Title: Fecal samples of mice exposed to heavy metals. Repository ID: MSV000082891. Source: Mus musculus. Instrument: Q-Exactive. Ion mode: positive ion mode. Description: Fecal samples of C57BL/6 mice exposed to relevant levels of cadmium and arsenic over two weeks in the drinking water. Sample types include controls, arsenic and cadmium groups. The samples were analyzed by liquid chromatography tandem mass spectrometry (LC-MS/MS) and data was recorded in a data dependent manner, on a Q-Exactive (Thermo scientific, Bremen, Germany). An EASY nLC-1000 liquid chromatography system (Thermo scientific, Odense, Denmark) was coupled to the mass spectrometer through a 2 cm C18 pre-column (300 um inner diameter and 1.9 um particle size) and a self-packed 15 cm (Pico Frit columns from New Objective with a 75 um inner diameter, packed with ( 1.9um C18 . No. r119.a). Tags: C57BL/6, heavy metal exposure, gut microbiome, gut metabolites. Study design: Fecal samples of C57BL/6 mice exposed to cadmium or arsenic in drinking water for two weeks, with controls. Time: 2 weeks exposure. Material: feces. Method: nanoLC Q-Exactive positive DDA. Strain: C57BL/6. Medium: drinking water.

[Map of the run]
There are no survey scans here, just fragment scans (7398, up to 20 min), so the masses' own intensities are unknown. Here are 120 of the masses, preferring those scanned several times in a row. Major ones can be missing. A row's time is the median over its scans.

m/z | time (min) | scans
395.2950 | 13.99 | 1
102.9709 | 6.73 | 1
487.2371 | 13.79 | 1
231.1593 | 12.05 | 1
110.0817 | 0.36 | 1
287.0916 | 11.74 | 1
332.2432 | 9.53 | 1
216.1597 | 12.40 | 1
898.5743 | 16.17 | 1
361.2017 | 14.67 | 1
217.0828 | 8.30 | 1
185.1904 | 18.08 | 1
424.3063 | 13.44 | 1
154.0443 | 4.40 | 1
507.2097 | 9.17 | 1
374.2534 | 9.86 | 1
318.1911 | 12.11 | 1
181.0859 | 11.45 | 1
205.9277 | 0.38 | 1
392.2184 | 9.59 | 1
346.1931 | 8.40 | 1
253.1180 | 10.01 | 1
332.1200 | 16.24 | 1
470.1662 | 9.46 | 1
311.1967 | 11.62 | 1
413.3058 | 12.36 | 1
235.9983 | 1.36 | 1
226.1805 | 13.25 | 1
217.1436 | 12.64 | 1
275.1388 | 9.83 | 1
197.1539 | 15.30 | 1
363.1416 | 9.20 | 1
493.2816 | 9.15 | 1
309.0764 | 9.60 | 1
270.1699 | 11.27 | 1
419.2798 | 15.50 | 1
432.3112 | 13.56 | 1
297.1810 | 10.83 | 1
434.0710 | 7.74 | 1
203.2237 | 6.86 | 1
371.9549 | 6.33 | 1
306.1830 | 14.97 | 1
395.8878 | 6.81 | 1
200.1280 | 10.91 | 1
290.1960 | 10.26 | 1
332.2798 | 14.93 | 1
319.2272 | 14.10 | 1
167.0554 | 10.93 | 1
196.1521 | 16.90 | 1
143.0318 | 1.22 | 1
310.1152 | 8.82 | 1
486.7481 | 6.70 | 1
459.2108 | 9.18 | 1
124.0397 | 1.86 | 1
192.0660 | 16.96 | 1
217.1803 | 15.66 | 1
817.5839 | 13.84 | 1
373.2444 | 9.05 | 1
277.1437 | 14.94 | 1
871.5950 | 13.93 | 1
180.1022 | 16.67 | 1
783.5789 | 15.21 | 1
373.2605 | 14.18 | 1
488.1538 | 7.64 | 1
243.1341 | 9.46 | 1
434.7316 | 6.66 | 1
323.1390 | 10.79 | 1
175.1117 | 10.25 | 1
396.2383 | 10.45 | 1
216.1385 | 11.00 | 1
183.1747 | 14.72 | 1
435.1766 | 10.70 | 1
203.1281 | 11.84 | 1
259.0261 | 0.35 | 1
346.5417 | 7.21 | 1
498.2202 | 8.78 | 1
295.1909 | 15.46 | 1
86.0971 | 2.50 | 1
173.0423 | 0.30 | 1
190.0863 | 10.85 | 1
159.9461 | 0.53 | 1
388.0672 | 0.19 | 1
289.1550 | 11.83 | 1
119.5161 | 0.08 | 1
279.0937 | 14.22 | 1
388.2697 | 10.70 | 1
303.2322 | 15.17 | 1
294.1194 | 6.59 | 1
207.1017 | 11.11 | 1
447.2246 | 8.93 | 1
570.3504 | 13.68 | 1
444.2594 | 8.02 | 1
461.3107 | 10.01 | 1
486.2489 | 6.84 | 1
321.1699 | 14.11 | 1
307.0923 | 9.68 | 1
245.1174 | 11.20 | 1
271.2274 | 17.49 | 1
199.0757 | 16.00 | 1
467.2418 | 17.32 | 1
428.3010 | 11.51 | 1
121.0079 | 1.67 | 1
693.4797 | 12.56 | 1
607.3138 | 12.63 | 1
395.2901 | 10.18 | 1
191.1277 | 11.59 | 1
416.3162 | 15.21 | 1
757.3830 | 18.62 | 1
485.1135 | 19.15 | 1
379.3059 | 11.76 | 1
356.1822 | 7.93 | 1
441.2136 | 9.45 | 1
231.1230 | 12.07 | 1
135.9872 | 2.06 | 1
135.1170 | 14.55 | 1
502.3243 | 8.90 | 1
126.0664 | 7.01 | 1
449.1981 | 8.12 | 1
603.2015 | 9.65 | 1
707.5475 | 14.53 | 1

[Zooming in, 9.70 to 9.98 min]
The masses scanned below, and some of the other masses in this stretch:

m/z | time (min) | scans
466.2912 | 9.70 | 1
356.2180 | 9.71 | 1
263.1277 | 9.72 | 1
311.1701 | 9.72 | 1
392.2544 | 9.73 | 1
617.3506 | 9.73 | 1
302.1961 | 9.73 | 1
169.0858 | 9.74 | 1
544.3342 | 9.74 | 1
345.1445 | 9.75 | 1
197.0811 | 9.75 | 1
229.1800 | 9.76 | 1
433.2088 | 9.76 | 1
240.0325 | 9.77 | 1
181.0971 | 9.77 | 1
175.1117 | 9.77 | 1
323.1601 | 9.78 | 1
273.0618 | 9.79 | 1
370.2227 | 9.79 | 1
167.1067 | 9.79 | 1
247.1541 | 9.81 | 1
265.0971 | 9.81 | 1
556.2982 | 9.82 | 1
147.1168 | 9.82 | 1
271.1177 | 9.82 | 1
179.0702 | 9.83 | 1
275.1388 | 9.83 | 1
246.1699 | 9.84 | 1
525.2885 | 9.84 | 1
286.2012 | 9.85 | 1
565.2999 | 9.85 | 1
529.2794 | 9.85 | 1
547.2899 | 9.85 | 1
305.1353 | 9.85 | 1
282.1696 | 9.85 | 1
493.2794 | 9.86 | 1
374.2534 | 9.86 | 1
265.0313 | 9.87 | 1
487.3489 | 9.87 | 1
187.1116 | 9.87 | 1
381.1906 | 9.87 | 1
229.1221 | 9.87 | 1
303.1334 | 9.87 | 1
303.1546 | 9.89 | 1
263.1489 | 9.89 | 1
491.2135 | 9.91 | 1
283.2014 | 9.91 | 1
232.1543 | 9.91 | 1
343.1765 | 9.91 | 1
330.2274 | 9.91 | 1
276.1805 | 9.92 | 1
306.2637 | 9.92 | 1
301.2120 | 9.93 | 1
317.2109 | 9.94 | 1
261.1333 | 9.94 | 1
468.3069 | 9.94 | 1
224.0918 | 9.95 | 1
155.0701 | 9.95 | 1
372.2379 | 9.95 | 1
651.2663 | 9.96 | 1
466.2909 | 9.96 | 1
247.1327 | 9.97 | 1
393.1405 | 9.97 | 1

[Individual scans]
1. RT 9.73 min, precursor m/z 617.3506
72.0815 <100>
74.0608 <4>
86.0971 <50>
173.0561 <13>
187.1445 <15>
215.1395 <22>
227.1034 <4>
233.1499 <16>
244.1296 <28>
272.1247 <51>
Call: Composition C27H49N6O10+; not identified further.
Annotated peaks: m/z 272.1247 C11H18N3O5+; m/z 244.1296 C10H18N3O4+; m/z 233.1499 C10H21N2O4+; m/z 227.1034 C10H15N2O4+; m/z 215.1395 C10H19N2O3+; m/z 187.1445 C9H19N2O2+; m/z 173.0561 C6H9N2O4+; m/z 86.0971 C5H12N+; m/z 74.0608 C3H8NO+; m/z 72.0815 C4H10N+

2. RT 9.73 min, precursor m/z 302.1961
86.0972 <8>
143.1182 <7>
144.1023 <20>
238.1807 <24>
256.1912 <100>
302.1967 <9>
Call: Likely formula C15H27NO5 ([M+H]+, ion C15H28NO5+).
Annotated peaks: m/z 302.1967 C15H28NO5+ precursor; m/z 256.1912 C14H26NO3+ (loss of CH2O2); m/z 238.1807 C14H24NO2+ (loss of CH2O2 + H2O); m/z 144.1023 C7H14NO2+; m/z 86.0972 C5H12N+

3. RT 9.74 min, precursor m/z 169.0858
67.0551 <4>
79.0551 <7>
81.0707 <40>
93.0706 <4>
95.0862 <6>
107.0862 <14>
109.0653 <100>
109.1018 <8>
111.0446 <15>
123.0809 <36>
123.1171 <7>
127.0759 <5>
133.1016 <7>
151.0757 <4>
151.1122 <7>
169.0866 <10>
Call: Composition C9H13O3+; not identified further. Possibly formed in the source.
Annotated peaks: m/z 169.0866 C9H13O3+ precursor; m/z 151.0757 C9H11O2+ (loss of H2O); m/z 127.0759 C7H11O2+ (loss of C2H2O); m/z 123.0809 C8H11O+ (loss of CH2O2); m/z 111.0446 C6H7O2+ (loss of C3H6O); m/z 109.0653 C7H9O+ (loss of C2H4O2); m/z 107.0862 C8H11+ (loss of CH2O3); m/z 95.0862 C7H11+ (loss of C2H2O3); m/z 93.0706 C7H9+ (loss of C2H4O3); m/z 81.0707 C6H9+ (loss of C3H4O3); m/z 79.0551 C6H7+ (loss of C3H6O3); m/z 67.0551 C5H7+

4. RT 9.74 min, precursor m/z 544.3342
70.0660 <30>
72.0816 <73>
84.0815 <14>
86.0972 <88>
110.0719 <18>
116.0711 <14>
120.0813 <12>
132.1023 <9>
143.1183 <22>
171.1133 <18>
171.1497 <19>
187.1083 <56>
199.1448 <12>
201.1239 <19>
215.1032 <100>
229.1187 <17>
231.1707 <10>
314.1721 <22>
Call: Likely formula C25H45N5O8 ([M+H]+, ion C25H46N5O8+).
Annotated peaks: m/z 314.1721 C14H24N3O5+; m/z 231.1707 C11H23N2O3+; m/z 229.1187 C10H17N2O4+; m/z 215.1032 C9H15N2O4+; m/z 201.1239 C9H17N2O3+; m/z 199.1448 C10H19N2O2+; m/z 187.1083 C8H15N2O3+; m/z 171.1497 C9H19N2O+; m/z 171.1133 C8H15N2O2+; m/z 143.1183 C7H15N2O+; m/z 132.1023 C6H14NO2+; m/z 120.0813 C8H10N+; m/z 116.0711 C5H10NO2+; m/z 110.0719 C5H8N3+; m/z 86.0972 C5H12N+; m/z 84.0815 C5H10N+; m/z 72.0816 C4H10N+; m/z 70.0660 C4H8N+

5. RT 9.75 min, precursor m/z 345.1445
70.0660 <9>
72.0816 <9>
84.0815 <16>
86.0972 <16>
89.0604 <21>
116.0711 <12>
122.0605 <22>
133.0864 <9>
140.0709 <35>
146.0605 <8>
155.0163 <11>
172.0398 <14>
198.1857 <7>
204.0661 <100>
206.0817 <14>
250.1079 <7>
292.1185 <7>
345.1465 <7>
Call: Formula candidates: C18H21N2O5+ 0.69. If right, neutral C18H20N2O5, [M+H]+. If C18H21N2O5+: assigned ions: 292.1185 C15H18NO5+, 250.1079 C13H16NO4+, 206.0817 C11H12NO3+, 204.0661 C11H10NO3+, 172.0398 C10H6NO2+, 146.0605 C9H8NO+, 140.0709 C7H10NO2+, 122.0605 C7H8NO+, 116.0711 C5H10NO2+, 86.0972 C5H12N+, 84.0815 C5H10N+, 72.0816 C4H10N+, 70.0660 C4H8N+. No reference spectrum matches.

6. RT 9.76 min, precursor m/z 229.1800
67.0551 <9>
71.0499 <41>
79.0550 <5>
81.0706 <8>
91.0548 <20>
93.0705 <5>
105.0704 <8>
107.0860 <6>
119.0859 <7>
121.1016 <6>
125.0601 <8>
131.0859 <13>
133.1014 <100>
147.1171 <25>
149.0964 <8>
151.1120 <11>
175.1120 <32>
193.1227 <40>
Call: Likely formula C13H24O3 ([M+H]+, ion C13H25O3+).
Annotated peaks: m/z 151.1120 C10H15O+; m/z 149.0964 C10H13O+; m/z 147.1171 C11H15+; m/z 133.1014 C10H13+; m/z 131.0859 C10H11+; m/z 125.0601 C7H9O2+; m/z 121.1016 C9H13+; m/z 119.0859 C9H11+; m/z 107.0860 C8H11+; m/z 105.0704 C8H9+; m/z 93.0705 C7H9+; m/z 91.0548 C7H7+; m/z 81.0706 C6H9+; m/z 79.0550 C6H7+; m/z 71.0499 C4H7O+; m/z 67.0551 C5H7+

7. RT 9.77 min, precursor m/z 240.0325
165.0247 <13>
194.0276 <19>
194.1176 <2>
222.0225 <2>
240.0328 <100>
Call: Likely formula C10H9NO4S ([M+H]+, ion C10H10NO4S+).
Annotated peaks: m/z 240.0328 C10H10NO4S+ precursor; m/z 222.0225 C10H8NO3S+ (loss of H2O); m/z 194.0276 C9H8NO2S+ (loss of CH2O2); m/z 165.0247 C8H7NOS+•
Possible structures for C10H9NO4S [M+H]+ (probability): 3-(1,3-benzothiazol-6-yl)-2,3-dihydroxypropanoic acid, O=C(O)C(O)C(O)c1ccc2ncsc2c1: 0.06; 3-(1,3-benzothiazol-2-yl)-2,3-dihydroxypropanoic acid, O=C(O)C(O)C(O)c1nc2ccccc2s1: 0.05; none of these: 0.89

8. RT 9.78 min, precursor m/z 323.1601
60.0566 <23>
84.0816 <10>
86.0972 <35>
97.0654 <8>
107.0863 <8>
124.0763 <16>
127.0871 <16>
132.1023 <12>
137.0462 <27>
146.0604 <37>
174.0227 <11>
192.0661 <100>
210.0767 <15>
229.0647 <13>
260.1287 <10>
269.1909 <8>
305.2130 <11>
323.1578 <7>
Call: Likely formula C16H22N2O5 ([M+H]+, ion C16H23N2O5+).
Annotated peaks: m/z 323.1578 C16H23N2O5+ precursor; m/z 260.1287 C15H18NO3+ (loss of CH5NO2); m/z 210.0767 C10H12NO4+; m/z 192.0661 C10H10NO3+; m/z 146.0604 C9H8NO+; m/z 132.1023 C6H14NO2+; m/z 127.0871 C6H11N2O+; m/z 124.0763 C7H10NO+; m/z 107.0863 C8H11+; m/z 97.0654 C6H9O+; m/z 86.0972 C5H12N+; m/z 84.0816 C5H10N+

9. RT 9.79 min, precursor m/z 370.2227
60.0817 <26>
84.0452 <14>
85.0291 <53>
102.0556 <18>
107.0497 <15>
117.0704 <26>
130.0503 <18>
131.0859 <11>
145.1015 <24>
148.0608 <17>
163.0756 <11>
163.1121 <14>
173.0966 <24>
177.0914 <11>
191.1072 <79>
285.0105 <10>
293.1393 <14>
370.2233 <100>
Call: CAR 12:3;O2, C19H31NO6, [M+H]+; acylcarnitine by its class-specific fragments. The places of the oxygens and of any double bond are not determined.
Annotated peaks: m/z 370.2233 C19H32NO6+ precursor; m/z 293.1393 C16H21O5+; m/z 191.1072 C12H15O2+; m/z 177.0914 C11H13O2+; m/z 173.0966 C12H13O+; m/z 163.1121 C11H15O+; m/z 163.0756 C10H11O2+; m/z 148.0608 C5H10NO4+; m/z 145.1015 C11H13+; m/z 131.0859 C10H11+; m/z 130.0503 C5H8NO3+; m/z 117.0704 C9H9+; m/z 107.0497 C7H7O+; m/z 102.0556 C4H8NO2+; m/z 85.0291 C4H5O2+; m/z 84.0452 C4H6NO+; m/z 60.0817 C3H10N+

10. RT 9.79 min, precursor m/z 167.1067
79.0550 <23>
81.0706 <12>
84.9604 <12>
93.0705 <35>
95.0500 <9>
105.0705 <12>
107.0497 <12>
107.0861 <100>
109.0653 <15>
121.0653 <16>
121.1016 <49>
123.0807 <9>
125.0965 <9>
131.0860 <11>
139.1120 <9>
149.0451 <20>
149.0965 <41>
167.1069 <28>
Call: Composition C10H15O2+; not identified further. Possibly formed in the source.
Annotated peaks: m/z 167.1069 C10H15O2+ precursor; m/z 149.0965 C10H13O+ (loss of H2O); m/z 139.1120 C9H15O+ (loss of CO); m/z 131.0860 C10H11+ (loss of 2 H2O); m/z 125.0965 C8H13O+ (loss of C2H2O); m/z 123.0807 C8H11O+ (loss of C2H4O); m/z 121.1016 C9H13+ (loss of CH2O2); m/z 121.0653 C8H9O+ (loss of C2H6O); m/z 109.0653 C7H9O+ (loss of C3H6O); m/z 107.0861 C8H11+ (loss of C2H4O2); m/z 107.0497 C7H7O+ (loss of C3H8O); m/z 105.0705 C8H9+ (loss of C2H6O2); m/z 95.0500 C6H7O+ (loss of C4H8O); m/z 93.0705 C7H9+ (loss of C3H6O2); m/z 81.0706 C6H9+ (loss of C4H6O2); m/z 79.0550 C6H7+ (loss of C4H8O2)

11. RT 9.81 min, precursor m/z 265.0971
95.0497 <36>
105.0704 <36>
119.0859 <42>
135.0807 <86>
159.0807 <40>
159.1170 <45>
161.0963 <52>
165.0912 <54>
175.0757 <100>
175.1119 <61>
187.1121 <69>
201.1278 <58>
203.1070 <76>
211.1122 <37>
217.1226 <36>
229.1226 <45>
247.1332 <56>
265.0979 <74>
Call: By mass alone: 159.1170 C12H15+, 105.0704 C8H9+, 95.0497 C6H7O+. Formula: undetermined. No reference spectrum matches.

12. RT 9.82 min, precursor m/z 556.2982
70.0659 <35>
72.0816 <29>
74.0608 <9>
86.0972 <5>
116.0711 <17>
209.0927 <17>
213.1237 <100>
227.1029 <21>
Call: Likely formula C25H41N5O9 ([M+H]+, ion C25H42N5O9+).
Annotated peaks: m/z 227.1029 C10H15N2O4+; m/z 213.1237 C10H17N2O3+; m/z 209.0927 C10H13N2O3+; m/z 116.0711 C5H10NO2+; m/z 86.0972 C5H12N+; m/z 74.0608 C3H8NO+; m/z 72.0816 C4H10N+; m/z 70.0659 C4H8N+
Possible structures for C25H41N5O9 [M+H]+ (probability): CC(=O)NC(C(=O)NC(C(=O)NC(C(=O)N1CCCC1C(=O)N1CCCC1C(=O)O)C(C)C)C(C)O)C(C)O (in silico): 0.20; none of these: 0.80

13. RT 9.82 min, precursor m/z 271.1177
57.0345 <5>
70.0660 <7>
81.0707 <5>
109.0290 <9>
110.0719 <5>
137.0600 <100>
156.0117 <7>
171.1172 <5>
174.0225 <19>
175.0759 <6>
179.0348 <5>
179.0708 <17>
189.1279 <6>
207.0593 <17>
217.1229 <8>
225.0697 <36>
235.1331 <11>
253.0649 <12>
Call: Tentative composition C13H19O6+. This scan alone may not settle the call.
Annotated peaks: m/z 179.0708 C10H11O3+ (loss of C3H8O3); m/z 175.0759 C11H11O2+; m/z 137.0600 C8H9O2+; m/z 109.0290 C6H5O2+; m/z 81.0707 C6H9+; m/z 57.0345 C3H5O+

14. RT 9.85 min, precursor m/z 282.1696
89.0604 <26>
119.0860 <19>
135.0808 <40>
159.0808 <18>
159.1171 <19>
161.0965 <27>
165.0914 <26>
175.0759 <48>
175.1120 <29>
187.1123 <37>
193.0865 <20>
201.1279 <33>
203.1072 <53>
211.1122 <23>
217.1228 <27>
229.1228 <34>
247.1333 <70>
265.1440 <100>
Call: Likely formula C15H20O4 ([M+NH4]+, ion C15H24NO4+).
Annotated peaks: m/z 265.1440 C15H21O4+ (loss of NH3); m/z 247.1333 C15H19O3+ (loss of H2O + NH3); m/z 229.1228 C15H17O2+ (loss of 2 H2O + NH3); m/z 217.1228 C14H17O2+; m/z 211.1122 C15H15O+; m/z 203.1072 C13H15O2+; m/z 201.1279 C14H17O+; m/z 193.0865 C11H13O3+ (loss of C4H11NO); m/z 187.1123 C13H15O+; m/z 175.1120 C12H15O+; m/z 165.0914 C10H13O2+; m/z 161.0965 C11H13O+; m/z 159.1171 C12H15+; m/z 135.0808 C9H11O+; m/z 119.0860 C9H11+

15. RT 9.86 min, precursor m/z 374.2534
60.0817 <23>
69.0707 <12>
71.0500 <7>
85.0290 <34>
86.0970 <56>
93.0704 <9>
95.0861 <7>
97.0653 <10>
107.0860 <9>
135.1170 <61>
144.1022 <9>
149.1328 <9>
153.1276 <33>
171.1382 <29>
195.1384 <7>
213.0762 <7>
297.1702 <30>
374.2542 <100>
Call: acylcarnitine; CAR 12:1;O2; C19H35NO6; [M+H]+.
Annotated peaks: m/z 374.2542 C19H36NO6+ precursor; m/z 297.1702 C16H25O5+; m/z 195.1384 C12H19O2+; m/z 171.1382 C10H19O2+; m/z 153.1276 C10H17O+; m/z 149.1328 C11H17+; m/z 144.1022 C7H14NO2+; m/z 135.1170 C10H15+; m/z 107.0860 C8H11+; m/z 97.0653 C6H9O+; m/z 95.0861 C7H11+; m/z 93.0704 C7H9+; m/z 86.0970 C5H12N+; m/z 85.0290 C4H5O2+; m/z 71.0500 C4H7O+; m/z 69.0707 C5H9+; m/z 60.0817 C3H10N+

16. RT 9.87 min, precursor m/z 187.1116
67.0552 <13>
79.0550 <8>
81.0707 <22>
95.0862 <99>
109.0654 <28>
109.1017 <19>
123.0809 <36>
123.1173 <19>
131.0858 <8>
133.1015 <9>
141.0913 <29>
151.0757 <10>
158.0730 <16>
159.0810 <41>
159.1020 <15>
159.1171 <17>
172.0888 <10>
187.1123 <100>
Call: Tentative composition C13H15O+.
Annotated peaks: m/z 187.1123 C13H15O+ precursor; m/z 159.1171 C12H15+ (loss of CO); m/z 159.0810 C11H11O+ (loss of C2H4); m/z 158.0730 C11H10O+•; m/z 133.1015 C10H13+ (loss of C3H2O); m/z 131.0858 C10H11+ (loss of C3H4O); m/z 123.0809 C8H11O+ (loss of C5H4); m/z 109.0654 C7H9O+ (loss of C6H6); m/z 95.0862 C7H11+ (loss of C6H4O); m/z 81.0707 C6H9+; m/z 79.0550 C6H7+; m/z 67.0552 C5H7+

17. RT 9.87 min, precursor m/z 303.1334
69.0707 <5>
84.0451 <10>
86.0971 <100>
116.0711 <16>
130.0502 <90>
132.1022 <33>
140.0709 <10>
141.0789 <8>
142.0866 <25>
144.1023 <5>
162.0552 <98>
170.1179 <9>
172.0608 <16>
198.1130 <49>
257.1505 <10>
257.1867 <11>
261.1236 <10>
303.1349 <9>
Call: Tentative composition C16H19N2O4+. This scan alone may not settle the call.
Annotated peaks: m/z 303.1349 C16H19N2O4+ precursor; m/z 261.1236 C14H17N2O3+ (loss of C2H2O); m/z 198.1130 C10H16NO3+; m/z 172.0608 C7H10NO4+; m/z 162.0552 C9H8NO2+; m/z 144.1023 C7H14NO2+; m/z 142.0866 C7H12NO2+; m/z 140.0709 C7H10NO2+; m/z 132.1022 C6H14NO2+; m/z 130.0502 C5H8NO3+; m/z 116.0711 C5H10NO2+; m/z 86.0971 C5H12N+; m/z 84.0451 C4H6NO+; m/z 69.0707 C5H9+

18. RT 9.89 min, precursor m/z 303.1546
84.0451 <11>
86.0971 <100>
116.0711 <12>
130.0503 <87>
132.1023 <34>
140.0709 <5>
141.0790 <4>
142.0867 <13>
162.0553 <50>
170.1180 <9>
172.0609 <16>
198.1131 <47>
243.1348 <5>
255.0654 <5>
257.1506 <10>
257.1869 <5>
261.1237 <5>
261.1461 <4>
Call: Likely formula C13H22N2O6 ([M+H]+, ion C13H23N2O6+).
Annotated peaks: m/z 261.1461 C11H21N2O5+ (loss of C2H2O); m/z 257.1506 C12H21N2O4+ (loss of CH2O2); m/z 243.1348 C11H19N2O4+ (loss of C2H4O2); m/z 198.1131 C10H16NO3+; m/z 172.0609 C7H10NO4+; m/z 170.1180 C9H16NO2+; m/z 162.0553 C9H8NO2+; m/z 142.0867 C7H12NO2+; m/z 140.0709 C7H10NO2+; m/z 132.1023 C6H14NO2+; m/z 130.0503 C5H8NO3+; m/z 116.0711 C5H10NO2+; m/z 86.0971 C5H12N+; m/z 84.0451 C4H6NO+
Possible structures for C13H22N2O6 [M+H]+ (probability): CC(=O)NC(CCC(=O)NC(CC(C)C)C(=O)O)C(=O)O (in silico): 0.19; none of these: 0.81

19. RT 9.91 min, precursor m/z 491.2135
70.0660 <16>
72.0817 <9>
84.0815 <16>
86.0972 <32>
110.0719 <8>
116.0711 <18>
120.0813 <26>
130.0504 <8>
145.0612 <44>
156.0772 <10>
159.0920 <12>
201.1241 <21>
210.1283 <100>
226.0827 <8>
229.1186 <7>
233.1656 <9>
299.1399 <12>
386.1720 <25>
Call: By mass alone: 159.0920 C10H11N2+, 156.0772 C6H10N3O2+, 145.0612 C5H9N2O3+, 130.0504 C5H8NO3+, 120.0813 C8H10N+, 116.0711 C5H10NO2+, 86.0972 C5H12N+, 84.0815 C5H10N+, 72.0817 C4H10N+, 70.0660 C4H8N+. Possible markers: 120.0813 (phenylalanine immonium), 86.0972 (leucine or isoleucine immonium), 84.0815 (lysine or pipecolate immonium). Formula: undetermined. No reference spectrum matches.

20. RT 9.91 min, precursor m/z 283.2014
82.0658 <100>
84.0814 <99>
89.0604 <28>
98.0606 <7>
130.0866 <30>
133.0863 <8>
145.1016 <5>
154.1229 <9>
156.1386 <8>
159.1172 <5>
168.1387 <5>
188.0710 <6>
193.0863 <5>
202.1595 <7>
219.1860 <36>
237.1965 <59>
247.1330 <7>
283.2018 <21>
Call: Composition C15H27N2O3+; not identified further.
Annotated peaks: m/z 283.2018 C15H27N2O3+ precursor; m/z 237.1965 C14H25N2O+ (loss of CH2O2); m/z 219.1860 C14H23N2+ (loss of CH2O2 + H2O); m/z 202.1595 C14H20N+; m/z 168.1387 C10H18NO+; m/z 159.1172 C12H15+; m/z 156.1386 C9H18NO+; m/z 154.1229 C9H16NO+; m/z 145.1016 C11H13+; m/z 130.0866 C6H12NO2+; m/z 98.0606 C5H8NO+; m/z 84.0814 C5H10N+; m/z 82.0658 C5H8N+

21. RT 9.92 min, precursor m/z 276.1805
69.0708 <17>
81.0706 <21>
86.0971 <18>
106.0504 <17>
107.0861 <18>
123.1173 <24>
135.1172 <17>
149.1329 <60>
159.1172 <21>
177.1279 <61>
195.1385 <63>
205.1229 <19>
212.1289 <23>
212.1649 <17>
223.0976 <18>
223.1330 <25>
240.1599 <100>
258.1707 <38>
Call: Composition C13H26NO5+; not identified further.
Annotated peaks: m/z 258.1707 C13H24NO4+ (loss of H2O); m/z 240.1599 C13H22NO3+ (loss of 2 H2O); m/z 223.1330 C13H19O3+ (loss of 2 H2O + NH3); m/z 212.1649 C12H22NO2+ (loss of CH2O2 + H2O); m/z 212.1289 C11H18NO3+; m/z 205.1229 C13H17O2+; m/z 195.1385 C12H19O2+; m/z 177.1279 C12H17O+; m/z 159.1172 C12H15+; m/z 149.1329 C11H17+; m/z 135.1172 C10H15+; m/z 123.1173 C9H15+; m/z 107.0861 C8H11+; m/z 106.0504 C3H8NO3+; m/z 86.0971 C5H12N+; m/z 81.0706 C6H9+; m/z 69.0708 C5H9+

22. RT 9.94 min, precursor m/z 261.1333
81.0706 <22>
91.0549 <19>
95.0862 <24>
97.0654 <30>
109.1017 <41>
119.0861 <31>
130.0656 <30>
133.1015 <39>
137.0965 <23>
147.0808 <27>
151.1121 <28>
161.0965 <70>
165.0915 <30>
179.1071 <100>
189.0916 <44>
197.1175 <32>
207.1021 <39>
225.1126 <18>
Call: Level 4: C12H20O6 | [M+H]+.
Annotated peaks: m/z 225.1126 C12H17O4+ (loss of 2 H2O); m/z 207.1021 C12H15O3+ (loss of 3 H2O); m/z 197.1175 C11H17O3+ (loss of CH2O2 + H2O); m/z 189.0916 C12H13O2+; m/z 179.1071 C11H15O2+; m/z 165.0915 C10H13O2+; m/z 161.0965 C11H13O+; m/z 151.1121 C10H15O+; m/z 147.0808 C10H11O+; m/z 137.0965 C9H13O+; m/z 133.1015 C10H13+; m/z 119.0861 C9H11+; m/z 109.1017 C8H13+; m/z 97.0654 C6H9O+; m/z 95.0862 C7H11+; m/z 91.0549 C7H7+; m/z 81.0706 C6H9+

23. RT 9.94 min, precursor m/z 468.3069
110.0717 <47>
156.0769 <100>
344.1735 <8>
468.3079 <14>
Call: Likely formula C24H41N3O6 ([M+H]+, ion C24H42N3O6+).
Annotated peaks: m/z 468.3079 C24H42N3O6+ precursor; m/z 156.0769 C6H10N3O2+; m/z 110.0717 C5H8N3+

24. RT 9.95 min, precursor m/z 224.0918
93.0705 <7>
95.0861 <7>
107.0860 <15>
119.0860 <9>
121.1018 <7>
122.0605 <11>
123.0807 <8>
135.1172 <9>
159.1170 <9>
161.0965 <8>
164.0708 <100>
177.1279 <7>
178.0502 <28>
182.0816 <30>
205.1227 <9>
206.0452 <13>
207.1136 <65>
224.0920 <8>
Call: Likely formula C11H13NO4 ([M+H]+, ion C11H14NO4+).
Annotated peaks: m/z 224.0920 C11H14NO4+ precursor; m/z 182.0816 C9H12NO3+ (loss of C2H2O); m/z 178.0502 C9H8NO3+ (loss of C2H6O); m/z 164.0708 C9H10NO2+ (loss of C2H4O2); m/z 123.0807 C8H11O+; m/z 122.0605 C7H8NO+; m/z 121.1018 C9H13+; m/z 119.0860 C9H11+; m/z 107.0860 C8H11+; m/z 95.0861 C7H11+; m/z 93.0705 C7H9+

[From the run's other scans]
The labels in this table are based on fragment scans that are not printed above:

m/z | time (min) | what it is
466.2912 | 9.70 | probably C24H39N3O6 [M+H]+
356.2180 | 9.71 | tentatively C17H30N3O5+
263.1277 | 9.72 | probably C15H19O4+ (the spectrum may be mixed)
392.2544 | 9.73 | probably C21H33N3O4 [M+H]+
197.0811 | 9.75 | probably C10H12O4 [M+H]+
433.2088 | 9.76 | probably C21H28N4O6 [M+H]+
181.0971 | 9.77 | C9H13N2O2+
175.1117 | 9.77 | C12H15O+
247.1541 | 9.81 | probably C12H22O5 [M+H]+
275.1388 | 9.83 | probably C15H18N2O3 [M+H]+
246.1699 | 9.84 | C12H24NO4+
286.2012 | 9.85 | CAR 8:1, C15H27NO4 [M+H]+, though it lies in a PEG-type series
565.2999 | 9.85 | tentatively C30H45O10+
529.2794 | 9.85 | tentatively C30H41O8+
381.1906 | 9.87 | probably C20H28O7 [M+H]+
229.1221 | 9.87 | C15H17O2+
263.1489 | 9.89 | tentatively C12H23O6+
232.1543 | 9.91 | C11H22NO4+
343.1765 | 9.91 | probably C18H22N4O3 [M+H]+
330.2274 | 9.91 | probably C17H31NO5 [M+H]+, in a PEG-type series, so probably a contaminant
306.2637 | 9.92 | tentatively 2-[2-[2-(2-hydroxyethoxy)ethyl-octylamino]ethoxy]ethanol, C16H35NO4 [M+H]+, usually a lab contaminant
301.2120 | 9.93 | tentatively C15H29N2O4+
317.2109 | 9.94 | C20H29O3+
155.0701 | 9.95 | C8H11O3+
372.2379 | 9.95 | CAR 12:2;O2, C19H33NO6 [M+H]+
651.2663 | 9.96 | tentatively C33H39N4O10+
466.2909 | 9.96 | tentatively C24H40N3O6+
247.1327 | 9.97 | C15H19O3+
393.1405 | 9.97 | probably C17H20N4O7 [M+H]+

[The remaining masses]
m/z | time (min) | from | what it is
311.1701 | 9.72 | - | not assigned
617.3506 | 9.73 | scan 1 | C27H49N6O10+
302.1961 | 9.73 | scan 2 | probably C15H27NO5 [M+H]+
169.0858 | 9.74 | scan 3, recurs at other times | C9H13O3+ (perhaps background, or a peak's tail)
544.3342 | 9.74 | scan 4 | probably C25H45N5O8 [M+H]+
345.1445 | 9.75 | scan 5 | not assigned
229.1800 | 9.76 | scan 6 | probably C13H24O3 [M+H]+
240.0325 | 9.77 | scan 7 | probably C10H9NO4S [M+H]+
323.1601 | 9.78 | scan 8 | probably C16H22N2O5 [M+H]+
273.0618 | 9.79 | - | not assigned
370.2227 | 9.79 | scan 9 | CAR 12:3;O2, C19H31NO6 [M+H]+
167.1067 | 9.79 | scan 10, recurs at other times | C10H15O2+ (perhaps background, or a peak's tail)
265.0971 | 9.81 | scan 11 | not assigned
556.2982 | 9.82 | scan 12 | probably C25H41N5O9 [M+H]+
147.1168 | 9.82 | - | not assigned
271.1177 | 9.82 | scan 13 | tentatively C13H19O6+
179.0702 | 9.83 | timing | probably [M+H-H2O]+ of the molecule that gives 197.0811 (C10H12O4)
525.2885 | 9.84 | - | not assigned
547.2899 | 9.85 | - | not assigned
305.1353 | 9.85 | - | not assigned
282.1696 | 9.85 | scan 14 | probably C15H20O4 [M+NH4]+
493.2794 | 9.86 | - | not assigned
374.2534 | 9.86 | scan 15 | CAR 12:1;O2, C19H35NO6 [M+H]+, though it lies in a PEG-type series
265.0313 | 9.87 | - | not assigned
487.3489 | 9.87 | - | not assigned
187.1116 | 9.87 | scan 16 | tentatively C13H15O+
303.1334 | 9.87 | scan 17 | tentatively C16H19N2O4+
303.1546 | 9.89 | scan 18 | probably C13H22N2O6 [M+H]+
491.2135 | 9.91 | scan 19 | not assigned
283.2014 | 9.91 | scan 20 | C15H27N2O3+
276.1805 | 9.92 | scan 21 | C13H26NO5+
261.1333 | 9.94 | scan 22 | probably C12H20O6 [M+H]+
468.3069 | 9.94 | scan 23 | probably C24H41N3O6 [M+H]+
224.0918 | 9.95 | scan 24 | probably C11H13NO4 [M+H]+

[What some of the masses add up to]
- At 9.75 min, 2 masses probably come from one molecule, C10H12O4: 197.0811 [M+H]+ and 179.0702 [M+H-H2O]+.